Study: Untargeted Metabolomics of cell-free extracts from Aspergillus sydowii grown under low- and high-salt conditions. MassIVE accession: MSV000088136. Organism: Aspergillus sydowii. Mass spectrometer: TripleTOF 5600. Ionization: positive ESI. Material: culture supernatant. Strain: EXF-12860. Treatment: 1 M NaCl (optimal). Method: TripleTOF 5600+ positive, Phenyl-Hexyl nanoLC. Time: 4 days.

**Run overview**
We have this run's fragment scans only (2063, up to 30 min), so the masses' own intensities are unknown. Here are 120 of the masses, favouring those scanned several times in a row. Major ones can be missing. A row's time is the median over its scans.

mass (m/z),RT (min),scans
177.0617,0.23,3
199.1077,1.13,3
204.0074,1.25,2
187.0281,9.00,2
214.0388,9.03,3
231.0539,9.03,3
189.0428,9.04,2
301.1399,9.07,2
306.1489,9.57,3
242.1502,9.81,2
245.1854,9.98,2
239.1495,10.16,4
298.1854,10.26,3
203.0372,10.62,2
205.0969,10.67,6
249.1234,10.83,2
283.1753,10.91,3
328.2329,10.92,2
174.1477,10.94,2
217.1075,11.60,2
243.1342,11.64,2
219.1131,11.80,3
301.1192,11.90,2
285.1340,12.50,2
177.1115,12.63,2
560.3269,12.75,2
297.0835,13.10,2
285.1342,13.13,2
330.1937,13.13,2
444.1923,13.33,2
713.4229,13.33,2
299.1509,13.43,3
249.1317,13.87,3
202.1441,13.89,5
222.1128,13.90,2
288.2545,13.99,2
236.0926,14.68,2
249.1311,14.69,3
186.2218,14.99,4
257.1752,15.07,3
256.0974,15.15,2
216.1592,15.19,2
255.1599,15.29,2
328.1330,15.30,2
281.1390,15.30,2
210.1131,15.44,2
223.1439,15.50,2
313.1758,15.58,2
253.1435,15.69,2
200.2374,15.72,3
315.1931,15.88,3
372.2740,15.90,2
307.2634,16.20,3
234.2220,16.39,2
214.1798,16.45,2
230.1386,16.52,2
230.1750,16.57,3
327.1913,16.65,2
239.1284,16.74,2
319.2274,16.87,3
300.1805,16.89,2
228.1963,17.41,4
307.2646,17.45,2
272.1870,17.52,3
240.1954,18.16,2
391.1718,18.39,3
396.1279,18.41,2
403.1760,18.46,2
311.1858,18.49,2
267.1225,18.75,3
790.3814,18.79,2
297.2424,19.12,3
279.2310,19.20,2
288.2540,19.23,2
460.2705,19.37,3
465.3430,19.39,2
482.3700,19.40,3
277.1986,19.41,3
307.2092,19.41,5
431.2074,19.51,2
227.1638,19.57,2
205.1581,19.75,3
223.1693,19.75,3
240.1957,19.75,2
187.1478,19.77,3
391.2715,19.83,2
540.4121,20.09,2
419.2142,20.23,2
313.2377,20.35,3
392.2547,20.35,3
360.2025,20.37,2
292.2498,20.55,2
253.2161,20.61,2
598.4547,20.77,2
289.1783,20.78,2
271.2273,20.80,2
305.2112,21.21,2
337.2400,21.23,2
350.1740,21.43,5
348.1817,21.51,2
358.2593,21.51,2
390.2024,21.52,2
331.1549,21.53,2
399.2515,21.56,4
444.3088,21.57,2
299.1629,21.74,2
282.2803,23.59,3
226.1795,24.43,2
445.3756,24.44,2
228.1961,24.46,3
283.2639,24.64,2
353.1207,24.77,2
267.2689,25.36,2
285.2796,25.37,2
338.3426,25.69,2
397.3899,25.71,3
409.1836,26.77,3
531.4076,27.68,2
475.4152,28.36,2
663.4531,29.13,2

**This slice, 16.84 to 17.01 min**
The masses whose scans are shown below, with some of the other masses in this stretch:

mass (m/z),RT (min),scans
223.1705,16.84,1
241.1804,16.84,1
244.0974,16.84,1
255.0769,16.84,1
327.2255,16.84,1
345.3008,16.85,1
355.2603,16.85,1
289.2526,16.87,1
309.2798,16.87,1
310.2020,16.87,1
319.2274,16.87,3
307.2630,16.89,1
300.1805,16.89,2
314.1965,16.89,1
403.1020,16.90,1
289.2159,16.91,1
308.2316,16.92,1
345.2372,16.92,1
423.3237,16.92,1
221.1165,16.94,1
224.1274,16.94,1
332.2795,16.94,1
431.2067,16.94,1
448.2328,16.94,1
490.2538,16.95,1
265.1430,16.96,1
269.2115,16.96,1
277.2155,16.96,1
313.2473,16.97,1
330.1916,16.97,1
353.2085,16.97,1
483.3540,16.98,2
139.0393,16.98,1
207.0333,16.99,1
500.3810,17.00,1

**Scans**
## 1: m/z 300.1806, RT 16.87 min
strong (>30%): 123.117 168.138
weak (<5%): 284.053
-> Ion formula probably C15H26NO5+. This scan alone may not settle the call.
Peak formulas, by exact mass:
- m/z 123.117 C9H15+
- m/z 168.138 C10H18NO+

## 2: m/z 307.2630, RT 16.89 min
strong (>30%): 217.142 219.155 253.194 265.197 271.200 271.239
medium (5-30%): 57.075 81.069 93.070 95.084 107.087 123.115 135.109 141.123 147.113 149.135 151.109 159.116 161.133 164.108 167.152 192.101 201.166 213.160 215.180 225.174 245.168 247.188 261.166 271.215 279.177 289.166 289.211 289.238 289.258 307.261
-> Ion formula probably C20H35O2+. Much of the strong signal is not assigned to this ion.

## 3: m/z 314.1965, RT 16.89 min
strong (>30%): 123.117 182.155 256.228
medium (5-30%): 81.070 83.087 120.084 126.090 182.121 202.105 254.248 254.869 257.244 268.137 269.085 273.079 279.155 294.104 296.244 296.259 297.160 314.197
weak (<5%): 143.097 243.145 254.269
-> Neutral losses: C5H8O4 to 182.155. Small ions: 81.070 C6H9+. Formula: undetermined. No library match.

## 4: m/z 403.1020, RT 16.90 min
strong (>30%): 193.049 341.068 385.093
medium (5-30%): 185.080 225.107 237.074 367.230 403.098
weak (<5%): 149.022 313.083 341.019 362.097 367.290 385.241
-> [M+H]+ of C20H18O9; best candidate, uncertain: O=C(O)c1ccc(C(=O)OCCOC(=O)c2ccc(C(=O)OCCO)cc2)cc1. Class: Benzene and substituted derivatives.
Ranked candidates for C20H18O9 [M+H]+:
- O=C(O)c1ccc(C(=O)OCCOC(=O)c2ccc(C(=O)OCCO)cc2)cc1, p=51%
- O=C(O)c1ccc(C(=O)OCCOCCOC(=O)c2ccc(C(=O)O)cc2)cc1, p=3%
- none of these, p=46%
Peak formulas, by exact mass:
- m/z 149.022 C8H5O3+
- m/z 185.080 C9H13O4+
- m/z 193.049 C10H9O4+
- m/z 237.074 C12H13O5+
- m/z 341.068 C18H13O7+ loss of C2H6O2
- m/z 385.093 C20H17O8+ loss of H2O

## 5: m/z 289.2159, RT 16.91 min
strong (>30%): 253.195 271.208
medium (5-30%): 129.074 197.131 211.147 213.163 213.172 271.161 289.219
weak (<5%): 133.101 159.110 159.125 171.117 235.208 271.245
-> Tentatively Dehydroepiandrosterone, CC12CCC3C(CC=C4CC(O)CCC43C)C1CCC2=O or a related isomer (C19H28O2, [M+H]+). Class: Steroids and steroid derivatives.
Ranked candidates for C19H28O2 [M+H]+:
- Dehydroepiandrosterone, CC12CCC3C(CC=C4CC(O)CCC43C)C1CCC2=O, p=40%
- CC12CCC3C(CCC4=CCC(O)CC43C)C1CCC2=O, p=8%
- CC1(O)CCC2C(=CCC3C2CCC2(C)C(=O)CCC32)C1, p=7%
- none of these, p=45%
Peak formulas, by exact mass:
- m/z 133.101 C10H13+
- m/z 171.117 C13H15+
- m/z 211.147 C16H19+
- m/z 213.163 C16H21+ loss of C3H8O2
- m/z 253.195 C19H25+ loss of 2 H2O
- m/z 271.208 C19H27O+ loss of H2O
- m/z 289.219 C19H29O2+ precursor

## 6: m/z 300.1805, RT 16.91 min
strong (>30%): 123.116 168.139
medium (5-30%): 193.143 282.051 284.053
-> Ion formula probably C15H26NO5+. This scan alone may not settle the call.
Peak formulas, by exact mass:
- m/z 168.139 C10H18NO+
- m/z 193.143 C9H21O4+

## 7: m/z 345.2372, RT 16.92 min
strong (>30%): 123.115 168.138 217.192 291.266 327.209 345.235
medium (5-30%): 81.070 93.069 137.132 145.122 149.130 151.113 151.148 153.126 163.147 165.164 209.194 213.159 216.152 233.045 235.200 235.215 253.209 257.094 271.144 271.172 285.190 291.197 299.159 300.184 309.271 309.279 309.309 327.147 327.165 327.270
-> Small ions: 165.164 C12H21+, 151.148 C11H19+, 151.113 C10H15O+, 81.070 C6H9+. Formula: undetermined. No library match.

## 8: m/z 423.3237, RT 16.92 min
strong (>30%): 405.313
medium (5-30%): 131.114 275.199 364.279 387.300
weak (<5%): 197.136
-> Ion C24H43N2O4+, likely [M+H]+ of C24H42N2O4; structure open. This scan alone may not settle the call.
Peak formulas, by exact mass:
- m/z 387.300 C24H39N2O2+ loss of 2 H2O
- m/z 405.313 C24H41N2O3+ loss of H2O

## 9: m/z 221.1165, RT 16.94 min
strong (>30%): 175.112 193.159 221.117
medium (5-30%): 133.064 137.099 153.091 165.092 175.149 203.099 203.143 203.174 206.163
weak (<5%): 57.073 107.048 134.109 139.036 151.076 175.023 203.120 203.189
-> Ion formula C13H17O3+; adduct and structure open.
Peak formulas, by exact mass:
- m/z 107.048 C7H7O+
- m/z 133.064 C9H9O+ loss of C4H8O2
- m/z 151.076 C9H11O2+ loss of C4H6O
- m/z 153.091 C9H13O2+ loss of C4H4O
- m/z 165.092 C10H13O2+ loss of C3H4O
- m/z 175.112 C12H15O+ loss of CH2O2
- m/z 221.117 C13H17O3+ precursor

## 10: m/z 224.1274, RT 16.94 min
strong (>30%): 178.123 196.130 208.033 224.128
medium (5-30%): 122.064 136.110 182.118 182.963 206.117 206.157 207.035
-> Ion formula probably C12H18NO3+. This scan alone may not settle the call.

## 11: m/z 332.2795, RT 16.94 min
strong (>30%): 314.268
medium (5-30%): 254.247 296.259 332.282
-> Ion formula C18H38NO4+; adduct and structure open.
Ranked candidates for C18H37NO4 [M+H]+:
- 1-dodecyl-2-(hydroxymethyl)piperidine-3,4,5-triol, CCCCCCCCCCCCN1CC(O)C(O)C(O)C1CO, p=16%
- 2-dodecyl-2-(hydroxymethyl)piperidine-3,4,5-triol, CCCCCCCCCCCCC1(CO)NCC(O)C(O)C1O, p=3%
- none of these, p=81%
Peak formulas, by exact mass:
- m/z 254.247 C16H32NO+ loss of C2H6O3
- m/z 296.259 C18H34NO2+ loss of 2 H2O
- m/z 314.268 C18H36NO3+ loss of H2O
- m/z 332.282 C18H38NO4+ precursor

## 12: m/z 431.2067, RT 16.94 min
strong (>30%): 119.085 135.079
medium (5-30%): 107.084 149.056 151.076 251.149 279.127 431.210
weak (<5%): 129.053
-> Ion formula C24H31O7+; adduct and structure open. This scan alone may not settle the call.
Peak formulas, by exact mass:
- m/z 119.085 C9H11+
- m/z 151.076 C9H11O2+
- m/z 251.149 C11H23O6+
- m/z 431.210 C24H31O7+ precursor

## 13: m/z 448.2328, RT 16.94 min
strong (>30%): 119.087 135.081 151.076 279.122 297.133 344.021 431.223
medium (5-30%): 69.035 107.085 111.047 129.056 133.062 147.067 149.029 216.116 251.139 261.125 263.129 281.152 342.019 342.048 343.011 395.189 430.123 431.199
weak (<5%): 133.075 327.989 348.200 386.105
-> Ion formula probably C24H34NO7+. This scan alone may not settle the call.
Peak formulas, by exact mass:
- m/z 107.085 C8H11+
- m/z 119.087 C9H11+
- m/z 129.056 C6H9O3+
- m/z 135.081 C9H11O+
- m/z 151.076 C9H11O2+
- m/z 263.129 C15H19O4+
- m/z 279.122 C15H19O5+
- m/z 281.152 C19H21O2+
- m/z 297.133 C15H21O6+
- m/z 348.200 C16H30NO7+
- m/z 395.189 C24H27O5+ loss of 2 H2O + NH3

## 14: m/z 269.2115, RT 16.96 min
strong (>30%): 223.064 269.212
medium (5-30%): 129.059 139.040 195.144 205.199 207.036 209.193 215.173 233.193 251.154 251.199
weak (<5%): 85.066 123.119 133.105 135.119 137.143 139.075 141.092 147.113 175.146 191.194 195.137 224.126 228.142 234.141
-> Ion formula probably C16H29O3+.

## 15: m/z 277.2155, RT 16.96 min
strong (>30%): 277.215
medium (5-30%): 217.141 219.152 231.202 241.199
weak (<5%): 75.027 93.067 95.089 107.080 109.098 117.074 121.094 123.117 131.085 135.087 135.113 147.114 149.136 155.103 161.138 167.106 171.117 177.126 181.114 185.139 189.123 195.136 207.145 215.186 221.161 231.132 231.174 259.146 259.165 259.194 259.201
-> Ion formula probably C18H29O2+.

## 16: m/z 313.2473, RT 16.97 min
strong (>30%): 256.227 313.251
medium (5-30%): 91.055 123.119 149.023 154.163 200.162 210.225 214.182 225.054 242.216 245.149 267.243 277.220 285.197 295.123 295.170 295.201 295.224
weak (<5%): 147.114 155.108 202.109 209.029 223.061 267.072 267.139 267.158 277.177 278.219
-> Neutral losses: CH2O2 to 267.243. Small ions: 91.055 C7H7+. Tentative formulas, best first: C17H33N2O3+, score 0.50. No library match.

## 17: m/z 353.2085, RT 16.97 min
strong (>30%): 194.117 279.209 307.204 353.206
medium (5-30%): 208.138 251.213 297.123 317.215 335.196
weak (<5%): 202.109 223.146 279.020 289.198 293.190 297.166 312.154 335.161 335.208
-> Neutral losses: H2O to 335.196, CH2O2 to 307.204, C2H2O3 to 279.209. Tentative formulas, best first: C16H34O6P+, score 0.76. If right, neutral C16H33O6P, [M+H]+. Assuming C16H34O6P+: assigned product ions: 335.196 C16H32O5P+, 307.204 C15H32O4P+, 293.190 C14H30O4P+, 279.209 C14H32O3P+, 223.146 C10H24O3P+. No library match.

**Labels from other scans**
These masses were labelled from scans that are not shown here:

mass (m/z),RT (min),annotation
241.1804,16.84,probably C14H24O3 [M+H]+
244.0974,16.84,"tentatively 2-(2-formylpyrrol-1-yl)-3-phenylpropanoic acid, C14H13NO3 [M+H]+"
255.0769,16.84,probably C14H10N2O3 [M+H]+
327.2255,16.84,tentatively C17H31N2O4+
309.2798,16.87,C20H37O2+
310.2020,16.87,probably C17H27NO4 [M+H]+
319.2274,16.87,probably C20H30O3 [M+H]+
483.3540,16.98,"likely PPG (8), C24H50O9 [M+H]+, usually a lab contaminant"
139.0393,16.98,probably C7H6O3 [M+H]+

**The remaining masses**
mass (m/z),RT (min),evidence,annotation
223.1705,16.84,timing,probably [M+H-H2O]+ of the molecule that gives 241.1804 (C14H24O3)
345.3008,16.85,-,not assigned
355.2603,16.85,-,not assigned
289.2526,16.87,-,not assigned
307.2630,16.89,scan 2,tentatively C20H35O2+ (the spectrum may be mixed)
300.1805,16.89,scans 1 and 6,tentatively C15H26NO5+
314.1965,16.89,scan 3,not assigned
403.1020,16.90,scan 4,"tentatively O=C(O)c1ccc(C(=O)OCCOC(=O)c2ccc(C(=O)OCCO)cc2)cc1, C20H18O9 [M+H]+, usually a lab contaminant"
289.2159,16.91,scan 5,"tentatively Dehydroepiandrosterone or an isomer, C19H28O2 [M+H]+"
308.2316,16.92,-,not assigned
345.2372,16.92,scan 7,not assigned
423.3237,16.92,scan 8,probably C24H42N2O4 [M+H]+
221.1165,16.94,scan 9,C13H17O3+
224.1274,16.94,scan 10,tentatively C12H18NO3+
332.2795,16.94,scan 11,C18H38NO4+
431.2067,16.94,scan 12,probably C24H31O7+
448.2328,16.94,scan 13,tentatively C24H34NO7+
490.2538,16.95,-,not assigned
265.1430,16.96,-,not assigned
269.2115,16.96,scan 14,tentatively C16H29O3+
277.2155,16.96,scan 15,tentatively C18H29O2+
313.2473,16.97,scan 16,not assigned
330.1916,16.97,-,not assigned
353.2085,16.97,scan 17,not assigned
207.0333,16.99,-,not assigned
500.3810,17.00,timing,"probably [M+NH4]+ of the molecule that gives 483.3540 (likely PPG (8)), usually a lab contaminant"

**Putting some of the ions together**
- At 16.84 min, 2 masses probably come from one molecule, C14H24O3: 241.1804 [M+H]+ and 223.1705 [M+H-H2O]+.
- At 16.98 min, 2 masses probably come from one molecule, likely PPG (8) (C24H50O9), usually a lab contaminant: 483.3540 [M+H]+ and 500.3810 [M+NH4]+.